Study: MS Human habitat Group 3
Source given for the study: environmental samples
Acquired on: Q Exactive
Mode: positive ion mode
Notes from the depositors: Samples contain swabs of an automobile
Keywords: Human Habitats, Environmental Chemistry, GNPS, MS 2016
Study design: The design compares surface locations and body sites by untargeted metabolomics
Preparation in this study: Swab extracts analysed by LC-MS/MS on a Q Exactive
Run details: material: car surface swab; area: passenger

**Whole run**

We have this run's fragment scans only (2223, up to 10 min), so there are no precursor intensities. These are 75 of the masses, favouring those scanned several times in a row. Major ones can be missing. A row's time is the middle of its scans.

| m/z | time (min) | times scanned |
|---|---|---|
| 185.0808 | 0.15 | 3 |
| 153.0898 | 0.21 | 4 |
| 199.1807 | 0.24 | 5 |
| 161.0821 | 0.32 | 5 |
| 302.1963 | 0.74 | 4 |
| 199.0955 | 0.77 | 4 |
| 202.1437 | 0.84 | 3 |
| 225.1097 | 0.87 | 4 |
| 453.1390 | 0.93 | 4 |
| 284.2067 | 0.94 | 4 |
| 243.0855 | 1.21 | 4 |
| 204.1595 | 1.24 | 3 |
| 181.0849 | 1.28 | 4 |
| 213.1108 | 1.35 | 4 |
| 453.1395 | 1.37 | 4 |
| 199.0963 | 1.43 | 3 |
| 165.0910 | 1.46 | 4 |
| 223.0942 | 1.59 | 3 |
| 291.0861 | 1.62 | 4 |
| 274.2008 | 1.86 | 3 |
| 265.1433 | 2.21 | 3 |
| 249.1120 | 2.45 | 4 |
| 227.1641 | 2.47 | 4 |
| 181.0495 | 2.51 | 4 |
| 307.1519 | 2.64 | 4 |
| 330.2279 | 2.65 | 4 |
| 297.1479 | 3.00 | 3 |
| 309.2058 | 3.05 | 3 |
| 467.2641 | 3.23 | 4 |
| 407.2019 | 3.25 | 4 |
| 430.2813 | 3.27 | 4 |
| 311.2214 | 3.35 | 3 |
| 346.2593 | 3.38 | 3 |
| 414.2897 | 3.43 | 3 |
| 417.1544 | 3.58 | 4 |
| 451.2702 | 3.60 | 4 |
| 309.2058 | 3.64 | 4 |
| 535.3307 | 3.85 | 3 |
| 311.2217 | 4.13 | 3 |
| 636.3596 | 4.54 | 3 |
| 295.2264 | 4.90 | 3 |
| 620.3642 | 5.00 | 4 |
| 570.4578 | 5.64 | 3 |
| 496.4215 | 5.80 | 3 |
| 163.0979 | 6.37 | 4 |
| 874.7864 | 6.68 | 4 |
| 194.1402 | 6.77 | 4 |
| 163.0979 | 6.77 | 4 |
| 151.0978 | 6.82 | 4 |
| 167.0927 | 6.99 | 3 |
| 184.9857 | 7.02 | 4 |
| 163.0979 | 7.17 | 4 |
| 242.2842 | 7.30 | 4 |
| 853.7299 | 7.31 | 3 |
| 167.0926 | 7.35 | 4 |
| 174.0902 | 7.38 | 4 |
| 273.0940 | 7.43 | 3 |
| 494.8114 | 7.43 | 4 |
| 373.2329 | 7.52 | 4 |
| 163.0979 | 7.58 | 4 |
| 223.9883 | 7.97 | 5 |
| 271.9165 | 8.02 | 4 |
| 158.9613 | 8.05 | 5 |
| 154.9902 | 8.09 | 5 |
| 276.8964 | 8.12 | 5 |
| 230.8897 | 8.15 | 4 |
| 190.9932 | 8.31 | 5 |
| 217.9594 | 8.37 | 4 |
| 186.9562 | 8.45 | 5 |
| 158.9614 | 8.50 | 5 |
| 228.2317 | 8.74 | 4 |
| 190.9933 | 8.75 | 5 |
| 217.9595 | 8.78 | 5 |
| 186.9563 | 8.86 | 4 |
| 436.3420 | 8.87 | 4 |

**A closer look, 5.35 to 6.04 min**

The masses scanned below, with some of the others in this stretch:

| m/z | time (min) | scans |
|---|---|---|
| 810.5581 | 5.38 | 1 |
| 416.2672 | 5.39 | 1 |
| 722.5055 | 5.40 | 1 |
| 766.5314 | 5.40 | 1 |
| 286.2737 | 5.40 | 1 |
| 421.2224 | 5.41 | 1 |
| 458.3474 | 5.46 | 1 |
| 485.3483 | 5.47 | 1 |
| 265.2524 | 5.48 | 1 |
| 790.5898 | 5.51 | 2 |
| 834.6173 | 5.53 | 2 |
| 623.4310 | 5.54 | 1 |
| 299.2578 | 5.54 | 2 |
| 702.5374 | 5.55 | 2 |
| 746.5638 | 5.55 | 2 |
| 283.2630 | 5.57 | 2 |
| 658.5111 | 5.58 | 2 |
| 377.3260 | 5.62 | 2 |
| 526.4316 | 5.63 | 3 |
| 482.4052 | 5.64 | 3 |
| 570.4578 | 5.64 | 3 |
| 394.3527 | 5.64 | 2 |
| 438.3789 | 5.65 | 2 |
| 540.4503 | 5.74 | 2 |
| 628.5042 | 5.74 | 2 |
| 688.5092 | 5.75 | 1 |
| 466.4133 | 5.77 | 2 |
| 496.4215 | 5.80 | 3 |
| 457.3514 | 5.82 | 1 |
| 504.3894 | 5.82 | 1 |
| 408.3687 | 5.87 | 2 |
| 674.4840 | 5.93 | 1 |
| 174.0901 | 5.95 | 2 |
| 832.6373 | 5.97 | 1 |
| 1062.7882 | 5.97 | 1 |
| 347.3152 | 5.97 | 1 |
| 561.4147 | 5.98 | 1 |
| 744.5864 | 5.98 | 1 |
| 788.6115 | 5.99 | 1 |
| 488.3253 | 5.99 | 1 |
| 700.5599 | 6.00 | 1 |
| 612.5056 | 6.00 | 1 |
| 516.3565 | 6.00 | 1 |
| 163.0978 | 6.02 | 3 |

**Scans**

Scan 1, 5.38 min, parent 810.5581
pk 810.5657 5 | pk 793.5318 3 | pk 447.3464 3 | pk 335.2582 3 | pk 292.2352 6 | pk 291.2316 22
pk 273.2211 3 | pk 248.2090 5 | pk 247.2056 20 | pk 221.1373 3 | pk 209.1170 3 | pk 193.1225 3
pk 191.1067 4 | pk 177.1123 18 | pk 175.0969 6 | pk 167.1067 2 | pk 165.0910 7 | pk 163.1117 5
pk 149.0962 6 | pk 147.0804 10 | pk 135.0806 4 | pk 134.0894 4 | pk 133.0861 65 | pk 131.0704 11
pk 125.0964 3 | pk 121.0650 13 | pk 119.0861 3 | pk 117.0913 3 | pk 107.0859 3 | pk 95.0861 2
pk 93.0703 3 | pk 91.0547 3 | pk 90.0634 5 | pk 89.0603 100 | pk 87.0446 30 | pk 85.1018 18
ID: Tentatively CCCCCCCCCc1ccc(OCCOCCOCCOCCOCCOCCOCCOCCOCCOCCOCCOCCOCCO)cc1 or a related isomer (C41H76O14, [M+NH4]+). (p = 0.52).
Candidates for C41H76O14 [M+NH4]+, with the chance of each: CCCCCCCCCc1ccc(OCCOCCOCCOCCOCCOCCOCCOCCOCCOCCOCCOCCOCCO)cc1, p=0.23; CCCCCCC(C)(C)c1ccc(OCCOCCOCCOCCOCCOCCOCCOCCOCCOCCOCCOCCOCCO)cc1, p=0.05; CCC(C)CCC(CC)c1ccc(OCCOCCOCCOCCOCCOCCOCCOCCOCCOCCOCCOCCOCCO)cc1, p=0.05; CCCCCC(C)(CC)c1ccc(OCCOCCOCCOCCOCCOCCOCCOCCOCCOCCOCCOCCOCCO)cc1, p=0.03; none of these, p=0.64
Peak formulas, by exact mass: 85.1018 C6H13+; 87.0446 C4H7O2+; 89.0603 C4H9O2+; 121.0650 C8H9O+; 131.0704 C6H11O3+; 133.0861 C6H13O3+; 147.0804 C10H11O+; 149.0962 C10H13O+; 163.1117 C11H15O+; 165.0910 C10H13O2+; 175.0969 C8H15O4+; 177.1123 C8H17O4+; 247.2056 C17H27O+; 291.2316 C19H31O2+; 810.5657 precursor

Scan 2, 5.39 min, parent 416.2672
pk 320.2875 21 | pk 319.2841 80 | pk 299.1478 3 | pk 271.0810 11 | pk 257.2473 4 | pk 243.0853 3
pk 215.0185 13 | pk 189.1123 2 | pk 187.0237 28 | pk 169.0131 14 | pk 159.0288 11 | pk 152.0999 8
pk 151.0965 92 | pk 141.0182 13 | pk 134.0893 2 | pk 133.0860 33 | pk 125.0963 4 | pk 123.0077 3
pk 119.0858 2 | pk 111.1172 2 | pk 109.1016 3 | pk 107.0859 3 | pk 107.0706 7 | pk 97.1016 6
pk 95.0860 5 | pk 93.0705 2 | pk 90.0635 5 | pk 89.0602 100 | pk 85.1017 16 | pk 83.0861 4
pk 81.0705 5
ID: Tentatively 2-[2-(2-dodecoxyethoxy)ethoxy]ethyl hydrogen sulfate, CCCCCCCCCCCCOCCOCCOCCOS(=O)(=O)O or a related isomer (C18H38O7S, [M+NH4]+). (p = 0.60).
Peak formulas, by exact mass: 81.0705 C6H9+; 83.0861 C6H11+; 85.1017 C6H13+; 89.0602 C4H9O2+; 95.0860 C7H11+; 97.1016 C7H13+; 107.0706 C4H11O3+; 133.0860 C6H13O3+; 141.0182 C6H5O4+; 151.0965 C6H15O4+; 159.0288 C6H7O5+; 257.2473 C16H33O2+; 319.2841 C18H39O4+ loss of H3NO3S

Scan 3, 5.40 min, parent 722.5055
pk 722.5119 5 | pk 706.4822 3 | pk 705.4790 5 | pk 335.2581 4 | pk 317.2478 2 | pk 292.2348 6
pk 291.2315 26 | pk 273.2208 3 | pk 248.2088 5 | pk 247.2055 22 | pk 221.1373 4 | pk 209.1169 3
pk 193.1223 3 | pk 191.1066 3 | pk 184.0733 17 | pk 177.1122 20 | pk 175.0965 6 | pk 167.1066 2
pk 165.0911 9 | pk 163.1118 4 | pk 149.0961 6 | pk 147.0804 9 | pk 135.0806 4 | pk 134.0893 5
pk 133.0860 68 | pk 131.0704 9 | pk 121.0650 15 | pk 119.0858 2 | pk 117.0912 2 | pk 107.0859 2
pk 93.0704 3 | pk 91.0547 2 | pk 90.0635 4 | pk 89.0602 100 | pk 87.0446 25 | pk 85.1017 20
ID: Tentatively CCCCCCCCCc1ccc(OCCOCCOCCOCCOCCOCCOCCOCCOCCOCCOCCO)cc1 or a related isomer (C37H68O12, [M+NH4]+). (p = 0.52).
Candidates for C37H68O12 [M+NH4]+, with the chance of each: CCCCCCCCCc1ccc(OCCOCCOCCOCCOCCOCCOCCOCCOCCOCCOCCO)cc1, p=0.34; CCCCCCC(C)(C)c1ccc(OCCOCCOCCOCCOCCOCCOCCOCCOCCOCCOCCO)cc1, p=0.09; CCC(C)CCC(CC)c1ccc(OCCOCCOCCOCCOCCOCCOCCOCCOCCOCCOCCO)cc1, p=0.04; none of these, p=0.53
Peak formulas, by exact mass: 85.1017 C6H13+; 87.0446 C4H7O2+; 89.0602 C4H9O2+; 121.0650 C8H9O+; 131.0704 C6H11O3+; 133.0860 C6H13O3+; 147.0804 C10H11O+; 149.0961 C10H13O+; 163.1118 C11H15O+; 165.0911 C10H13O2+; 175.0965 C8H15O4+; 177.1122 C8H17O4+; 247.2055 C17H27O+; 291.2315 C19H31O2+; 335.2581 C21H35O3+; 705.4790 C37H69O12+ loss of NH3; 722.5119 precursor

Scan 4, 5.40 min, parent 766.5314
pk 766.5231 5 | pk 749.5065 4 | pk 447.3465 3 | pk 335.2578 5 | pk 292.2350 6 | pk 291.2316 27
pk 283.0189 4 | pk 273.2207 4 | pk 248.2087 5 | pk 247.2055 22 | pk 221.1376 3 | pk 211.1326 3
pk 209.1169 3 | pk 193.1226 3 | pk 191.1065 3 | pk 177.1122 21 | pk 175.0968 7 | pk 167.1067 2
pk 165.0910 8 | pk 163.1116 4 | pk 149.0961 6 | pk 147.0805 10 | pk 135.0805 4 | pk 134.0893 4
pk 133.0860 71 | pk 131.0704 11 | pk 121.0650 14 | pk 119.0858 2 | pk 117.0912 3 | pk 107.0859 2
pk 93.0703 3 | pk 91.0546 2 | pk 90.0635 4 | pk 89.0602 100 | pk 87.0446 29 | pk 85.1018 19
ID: Tentatively CCCCCCCCCc1ccc(OCCOCCOCCOCCOCCOCCOCCOCCOCCOCCOCCOCCO)cc1 or a related isomer (C39H72O13, [M+NH4]+). (p = 0.52).
Candidates for C39H72O13 [M+NH4]+, with the chance of each: CCCCCCCCCc1ccc(OCCOCCOCCOCCOCCOCCOCCOCCOCCOCCOCCOCCO)cc1, p=0.33; CCCCCCC(C)(C)c1ccc(OCCOCCOCCOCCOCCOCCOCCOCCOCCOCCOCCOCCO)cc1, p=0.04; none of these, p=0.63
Peak formulas, by exact mass: 85.1018 C6H13+; 87.0446 C4H7O2+; 89.0602 C4H9O2+; 121.0650 C8H9O+; 131.0704 C6H11O3+; 133.0860 C6H13O3+; 147.0805 C10H11O+; 149.0961 C10H13O+; 163.1116 C11H15O+; 165.0910 C10H13O2+; 175.0968 C8H15O4+; 177.1122 C8H17O4+; 247.2055 C17H27O+; 291.2316 C19H31O2+; 335.2578 C21H35O3+; 749.5065 C39H73O13+ loss of NH3

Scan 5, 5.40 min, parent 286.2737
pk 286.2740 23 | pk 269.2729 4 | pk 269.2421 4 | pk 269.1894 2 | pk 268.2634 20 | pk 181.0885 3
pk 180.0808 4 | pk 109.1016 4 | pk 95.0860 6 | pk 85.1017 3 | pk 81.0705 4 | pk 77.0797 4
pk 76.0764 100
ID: Tentatively N-(2-hydroxypropyl)tetradecanamide, CCCCCCCCCCCCCC(=O)NCC(C)O or a related isomer (C17H35NO2, [M+H]+). (p = 0.63).
Peak formulas, by exact mass: 76.0764 C3H10NO+; 95.0860 C7H11+; 268.2634 C17H34NO+ loss of H2O; 286.2740 precursor

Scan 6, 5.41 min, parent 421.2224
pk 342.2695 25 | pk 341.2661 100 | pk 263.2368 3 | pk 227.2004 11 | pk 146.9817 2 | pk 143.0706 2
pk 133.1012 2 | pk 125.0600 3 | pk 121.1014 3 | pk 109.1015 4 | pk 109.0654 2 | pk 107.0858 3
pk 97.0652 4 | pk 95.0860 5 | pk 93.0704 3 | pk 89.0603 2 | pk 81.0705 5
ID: Elutes with scan 2, and the two masses fit one molecule, C18H38O7S, as [M+NH4]+ there and [M+Na]+ here. Tentatively 2-[2-(2-dodecoxyethoxy)ethoxy]ethyl hydrogen sulfate, CCCCCCCCCCCCOCCOCCOCCOS(=O)(=O)O or a related isomer (C18H38O7S, [M+Na]+). (p = 0.55).
Peak formulas, by exact mass: 81.0705 C6H9+; 95.0860 C7H11+; 109.1015 C8H13+; 227.2004 C14H27O2+; 341.2661 C18H38NaO4+ loss of SO3

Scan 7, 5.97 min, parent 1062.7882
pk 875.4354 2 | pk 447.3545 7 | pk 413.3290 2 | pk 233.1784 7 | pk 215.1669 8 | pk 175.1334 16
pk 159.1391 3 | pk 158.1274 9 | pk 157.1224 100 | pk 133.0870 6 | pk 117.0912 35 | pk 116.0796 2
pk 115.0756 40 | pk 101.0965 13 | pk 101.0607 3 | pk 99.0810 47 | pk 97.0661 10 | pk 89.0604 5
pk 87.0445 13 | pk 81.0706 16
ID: By mass alone: 157.1224 C9H17O2+, 117.0912 C6H13O2+, 115.0756 C6H11O2+, 101.0965 C6H13O+, 99.0810 C6H11O+, 87.0445 C4H7O2+, 81.0706 C6H9+.

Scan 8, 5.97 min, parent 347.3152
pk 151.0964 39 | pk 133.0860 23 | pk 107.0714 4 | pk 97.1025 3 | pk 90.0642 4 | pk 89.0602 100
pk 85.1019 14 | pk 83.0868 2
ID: [M+H]+ of C20H42O4; probably 2-[2-(2-tetradecoxyethoxy)ethoxy]ethanol, CCCCCCCCCCCCCCOCCOCCOCCO or a near isomer. (p = 0.72). Class: Organooxygen compounds.
Peak formulas, by exact mass: 85.1019 C6H13+; 151.0964 C6H15O4+ loss of C14H28

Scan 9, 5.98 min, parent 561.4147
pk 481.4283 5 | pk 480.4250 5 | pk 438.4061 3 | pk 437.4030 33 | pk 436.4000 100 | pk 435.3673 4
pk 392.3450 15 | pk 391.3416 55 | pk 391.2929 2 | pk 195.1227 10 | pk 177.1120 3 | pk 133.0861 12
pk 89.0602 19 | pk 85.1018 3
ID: By mass alone: 133.0861 C6H13O3+, 89.0602 C4H9O2+. Possible markers: 89.0602 (polyethylene glycol unit).

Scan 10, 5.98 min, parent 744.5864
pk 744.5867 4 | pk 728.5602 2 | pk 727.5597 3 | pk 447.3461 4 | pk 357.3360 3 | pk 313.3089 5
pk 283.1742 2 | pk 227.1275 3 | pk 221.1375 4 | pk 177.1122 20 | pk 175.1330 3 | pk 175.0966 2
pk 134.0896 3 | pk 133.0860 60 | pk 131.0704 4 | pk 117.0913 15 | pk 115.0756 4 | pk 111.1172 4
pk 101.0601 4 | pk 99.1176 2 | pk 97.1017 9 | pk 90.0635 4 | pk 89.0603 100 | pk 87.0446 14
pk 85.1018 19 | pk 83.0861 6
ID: Tentatively CCCCCCCCCCCCCCCCOCCOCCOCCOCCOCCOCCOCCOCCOCCOCCOCCO or a related isomer (C38H78O12, [M+NH4]+). (p = 0.62).
Peak formulas, by exact mass: 83.0861 C6H11+; 85.1018 C6H13+; 87.0446 C4H7O2+; 89.0603 C4H9O2+; 97.1017 C7H13+; 111.1172 C8H15+; 115.0756 C6H11O2+; 117.0913 C6H13O2+; 133.0860 C6H13O3+; 177.1122 C8H17O4+; 744.5867 precursor

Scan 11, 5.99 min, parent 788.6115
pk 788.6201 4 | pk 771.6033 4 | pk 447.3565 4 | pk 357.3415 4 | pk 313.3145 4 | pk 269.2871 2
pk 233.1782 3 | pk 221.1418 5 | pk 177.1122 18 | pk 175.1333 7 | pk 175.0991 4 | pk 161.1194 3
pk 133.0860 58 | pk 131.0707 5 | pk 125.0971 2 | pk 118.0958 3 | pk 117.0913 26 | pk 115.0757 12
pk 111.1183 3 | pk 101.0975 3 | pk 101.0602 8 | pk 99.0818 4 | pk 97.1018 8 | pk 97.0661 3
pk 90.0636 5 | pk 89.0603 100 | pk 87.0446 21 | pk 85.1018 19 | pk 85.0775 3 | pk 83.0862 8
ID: Tentatively CCCCCCCCCCCCCCCCOCCOCCOCCOCCOCCOCCOCCOCCOCCOCCOCCOCCO or a related isomer (C40H82O13, [M+NH4]+). (p = 0.52).
Candidates for C40H82O13 [M+NH4]+, with the chance of each: CCCCCCCCCCCCCCCCOCCOCCOCCOCCOCCOCCOCCOCCOCCOCCOCCOCCO, p=0.38; CCCCCCCCC(CCCCCC)COCCOCCOCCOCCOCCOCCOCCOCCOCCOCCOCCOCCO, p=0.05; CCCCCCCCCCCCC(CC)COCCOCCOCCOCCOCCOCCOCCOCCOCCOCCOCCOCCO, p=0.04; none of these, p=0.53
Peak formulas, by exact mass: 83.0862 C6H11+; 85.1018 C6H13+; 87.0446 C4H7O2+; 89.0603 C4H9O2+; 97.1018 C7H13+; 101.0602 C5H9O2+; 115.0757 C6H11O2+; 117.0913 C6H13O2+; 131.0707 C6H11O3+; 133.0860 C6H13O3+; 175.1333 C9H19O3+; 177.1122 C8H17O4+; 788.6201 precursor

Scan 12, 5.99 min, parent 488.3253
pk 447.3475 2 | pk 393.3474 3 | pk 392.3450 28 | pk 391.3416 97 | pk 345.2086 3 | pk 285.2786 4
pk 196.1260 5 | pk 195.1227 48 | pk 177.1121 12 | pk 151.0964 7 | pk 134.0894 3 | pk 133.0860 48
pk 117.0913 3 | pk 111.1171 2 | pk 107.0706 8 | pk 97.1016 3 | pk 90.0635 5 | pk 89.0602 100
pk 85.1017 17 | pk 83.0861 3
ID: [M+NH4]+ of C22H46O8S; probably CCCCCCCCCCCCCCOCCOCCOCCOCCOS(=O)(=O)O or a near isomer. (p = 0.74). Class: Organic sulfuric acids and derivatives.
Peak formulas, by exact mass: 85.1017 C6H13+; 89.0602 C4H9O2+; 107.0706 C4H11O3+; 133.0860 C6H13O3+; 151.0964 C6H15O4+; 177.1121 C8H17O4+; 195.1227 C8H19O5+; 391.3416 C22H47O5+ loss of H3NO3S

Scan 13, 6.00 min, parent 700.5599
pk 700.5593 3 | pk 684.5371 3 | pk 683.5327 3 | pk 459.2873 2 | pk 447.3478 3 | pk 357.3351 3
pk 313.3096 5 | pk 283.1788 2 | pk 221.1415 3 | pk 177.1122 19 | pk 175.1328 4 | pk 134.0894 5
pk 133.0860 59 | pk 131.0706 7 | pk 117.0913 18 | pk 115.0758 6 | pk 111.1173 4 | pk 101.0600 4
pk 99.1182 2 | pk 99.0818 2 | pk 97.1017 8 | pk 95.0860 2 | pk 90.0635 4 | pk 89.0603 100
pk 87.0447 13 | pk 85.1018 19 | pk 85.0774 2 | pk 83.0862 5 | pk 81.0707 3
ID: Tentatively CCCCCCCCCCCCCCCCOCCOCCOCCOCCOCCOCCOCCOCCOCCOCCO or a related isomer (C36H74O11, [M+NH4]+). (p = 0.50).
Peak formulas, by exact mass: 83.0862 C6H11+; 85.1018 C6H13+; 87.0447 C4H7O2+; 89.0603 C4H9O2+; 97.1017 C7H13+; 101.0600 C5H9O2+; 111.1173 C8H15+; 115.0758 C6H11O2+; 117.0913 C6H13O2+; 131.0706 C6H11O3+; 133.0860 C6H13O3+; 175.1328 C9H19O3+; 177.1122 C8H17O4+; 313.3096 C20H41O2+; 700.5593 precursor

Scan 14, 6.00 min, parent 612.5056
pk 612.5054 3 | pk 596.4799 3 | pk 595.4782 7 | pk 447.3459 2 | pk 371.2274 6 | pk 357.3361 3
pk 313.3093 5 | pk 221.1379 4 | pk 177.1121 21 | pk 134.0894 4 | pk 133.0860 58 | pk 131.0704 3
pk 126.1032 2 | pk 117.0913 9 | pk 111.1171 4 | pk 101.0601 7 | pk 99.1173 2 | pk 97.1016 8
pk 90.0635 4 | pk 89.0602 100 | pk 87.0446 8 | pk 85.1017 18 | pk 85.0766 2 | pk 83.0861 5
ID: Tentatively CCCCCCCCCCCCCCCCOCCOCCOCCOCCOCCOCCOCCOCCO or a related isomer (C32H66O9, [M+NH4]+). (p = 0.54).
Peak formulas, by exact mass: 83.0861 C6H11+; 85.1017 C6H13+; 87.0446 C4H7O2+; 97.1016 C7H13+; 101.0601 C5H9O2+; 117.0913 C6H13O2+; 371.2274 C16H35O9+; 595.4782 C32H67O9+ loss of NH3; 612.5054 precursor

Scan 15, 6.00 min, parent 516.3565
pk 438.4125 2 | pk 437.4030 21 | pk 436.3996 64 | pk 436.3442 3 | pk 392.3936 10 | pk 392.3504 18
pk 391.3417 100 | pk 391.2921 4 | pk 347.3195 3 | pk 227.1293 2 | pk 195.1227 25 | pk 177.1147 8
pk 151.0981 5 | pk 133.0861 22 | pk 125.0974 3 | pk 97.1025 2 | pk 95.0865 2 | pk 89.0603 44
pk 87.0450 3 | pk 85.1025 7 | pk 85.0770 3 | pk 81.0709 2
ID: Ion formula probably C24H54NO8S+. This spectrum alone may not be enough to confirm it. (p = 0.62).
Peak formulas, by exact mass: 89.0603 C4H9O2+; 133.0861 C6H13O3+; 195.1227 C8H19O5+; 391.3417 C22H47O5+ loss of C2H7NO3S

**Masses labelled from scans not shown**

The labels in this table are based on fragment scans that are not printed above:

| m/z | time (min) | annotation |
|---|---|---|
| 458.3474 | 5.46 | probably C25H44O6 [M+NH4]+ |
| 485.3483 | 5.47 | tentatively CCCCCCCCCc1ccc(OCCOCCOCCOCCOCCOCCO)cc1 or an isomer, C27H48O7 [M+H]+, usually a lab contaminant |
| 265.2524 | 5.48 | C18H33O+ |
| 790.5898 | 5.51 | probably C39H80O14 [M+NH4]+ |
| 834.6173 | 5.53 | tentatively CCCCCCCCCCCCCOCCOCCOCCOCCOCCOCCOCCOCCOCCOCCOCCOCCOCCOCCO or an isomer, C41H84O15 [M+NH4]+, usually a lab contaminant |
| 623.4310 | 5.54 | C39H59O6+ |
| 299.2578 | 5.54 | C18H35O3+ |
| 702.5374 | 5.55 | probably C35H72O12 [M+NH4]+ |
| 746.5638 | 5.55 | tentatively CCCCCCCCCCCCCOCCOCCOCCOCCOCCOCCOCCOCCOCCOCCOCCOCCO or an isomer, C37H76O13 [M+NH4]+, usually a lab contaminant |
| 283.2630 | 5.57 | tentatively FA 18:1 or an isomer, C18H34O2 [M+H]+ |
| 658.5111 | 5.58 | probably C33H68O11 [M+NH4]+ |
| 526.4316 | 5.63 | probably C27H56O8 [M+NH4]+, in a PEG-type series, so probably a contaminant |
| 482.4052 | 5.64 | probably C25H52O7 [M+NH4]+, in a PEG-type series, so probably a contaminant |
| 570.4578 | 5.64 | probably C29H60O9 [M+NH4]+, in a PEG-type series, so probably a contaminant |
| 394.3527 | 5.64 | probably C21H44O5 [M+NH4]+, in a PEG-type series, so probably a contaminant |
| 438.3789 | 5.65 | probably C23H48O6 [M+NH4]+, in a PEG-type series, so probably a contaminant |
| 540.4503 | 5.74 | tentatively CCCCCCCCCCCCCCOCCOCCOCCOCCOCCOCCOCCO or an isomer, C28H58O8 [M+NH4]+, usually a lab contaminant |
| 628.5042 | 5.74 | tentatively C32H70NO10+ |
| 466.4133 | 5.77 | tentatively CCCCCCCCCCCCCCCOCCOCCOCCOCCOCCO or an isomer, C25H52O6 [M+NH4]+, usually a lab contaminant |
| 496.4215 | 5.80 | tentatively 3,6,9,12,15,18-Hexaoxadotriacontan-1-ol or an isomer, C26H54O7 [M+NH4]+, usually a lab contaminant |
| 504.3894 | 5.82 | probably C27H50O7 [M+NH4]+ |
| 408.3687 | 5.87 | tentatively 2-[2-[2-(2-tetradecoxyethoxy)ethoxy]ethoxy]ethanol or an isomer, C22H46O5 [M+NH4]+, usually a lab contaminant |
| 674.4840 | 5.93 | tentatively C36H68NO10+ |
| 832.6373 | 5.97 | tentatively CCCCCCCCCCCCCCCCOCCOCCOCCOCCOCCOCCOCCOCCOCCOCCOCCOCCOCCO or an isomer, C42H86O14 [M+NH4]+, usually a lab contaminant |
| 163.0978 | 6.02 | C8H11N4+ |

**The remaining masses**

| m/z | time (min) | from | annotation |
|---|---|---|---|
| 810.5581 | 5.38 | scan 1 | tentatively CCCCCCCCCc1ccc(OCCOCCOCCOCCOCCOCCOCCOCCOCCOCCOCCOCCOCCO)cc1 or an isomer, C41H76O14 [M+NH4]+, usually a lab contaminant |
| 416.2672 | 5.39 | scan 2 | tentatively 2-[2-(2-dodecoxyethoxy)ethoxy]ethyl hydrogen sulfate or an isomer, C18H38O7S [M+NH4]+, usually a lab contaminant |
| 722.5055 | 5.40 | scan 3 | tentatively CCCCCCCCCc1ccc(OCCOCCOCCOCCOCCOCCOCCOCCOCCOCCOCCO)cc1 or an isomer, C37H68O12 [M+NH4]+, usually a lab contaminant |
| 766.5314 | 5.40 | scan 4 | tentatively CCCCCCCCCc1ccc(OCCOCCOCCOCCOCCOCCOCCOCCOCCOCCOCCOCCO)cc1 or an isomer, C39H72O13 [M+NH4]+, usually a lab contaminant |
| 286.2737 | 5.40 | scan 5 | tentatively N-(2-hydroxypropyl)tetradecanamide or an isomer, C17H35NO2 [M+H]+, usually a lab contaminant |
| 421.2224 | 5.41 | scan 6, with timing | probably [M+Na]+ of the molecule that gives 416.2672 (C18H38O7S), usually a lab contaminant |
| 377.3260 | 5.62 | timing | probably [M+H]+ of the molecule that gives 394.3527 (C21H44O5), in a PEG-type series, so probably a contaminant |
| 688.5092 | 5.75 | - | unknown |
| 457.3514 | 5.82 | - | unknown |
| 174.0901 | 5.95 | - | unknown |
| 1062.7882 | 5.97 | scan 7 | unknown |
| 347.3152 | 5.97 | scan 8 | likely 2-[2-(2-tetradecoxyethoxy)ethoxy]ethanol or an isomer, C20H42O4 [M+H]+, usually a lab contaminant |
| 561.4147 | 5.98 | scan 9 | unknown |
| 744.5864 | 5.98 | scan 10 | tentatively CCCCCCCCCCCCCCCCOCCOCCOCCOCCOCCOCCOCCOCCOCCOCCOCCO or an isomer, C38H78O12 [M+NH4]+, usually a lab contaminant |
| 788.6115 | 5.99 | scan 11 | tentatively CCCCCCCCCCCCCCCCOCCOCCOCCOCCOCCOCCOCCOCCOCCOCCOCCOCCO or an isomer, C40H82O13 [M+NH4]+, usually a lab contaminant |
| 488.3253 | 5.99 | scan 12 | likely CCCCCCCCCCCCCCOCCOCCOCCOCCOS(=O)(=O)O or an isomer, C22H46O8S [M+NH4]+, usually a lab contaminant |
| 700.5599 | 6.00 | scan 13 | tentatively CCCCCCCCCCCCCCCCOCCOCCOCCOCCOCCOCCOCCOCCOCCOCCO or an isomer, C36H74O11 [M+NH4]+, usually a lab contaminant |
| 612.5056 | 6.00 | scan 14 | tentatively CCCCCCCCCCCCCCCCOCCOCCOCCOCCOCCOCCOCCOCCO or an isomer, C32H66O9 [M+NH4]+, usually a lab contaminant |
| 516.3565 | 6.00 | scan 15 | tentatively C24H54NO8S+ |

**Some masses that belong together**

- At 5.39 min, 2 masses probably come from one molecule, tentatively 2-[2-(2-dodecoxyethoxy)ethoxy]ethyl hydrogen sulfate or an isomer (C18H38O7S), usually a lab contaminant: 416.2672 [M+NH4]+ and 421.2224 [M+Na]+.
- At 5.64 min, 2 masses probably come from one molecule, C21H44O5, in a PEG-type series, so probably a contaminant: 394.3527 [M+NH4]+ and 377.3260 [M+H]+.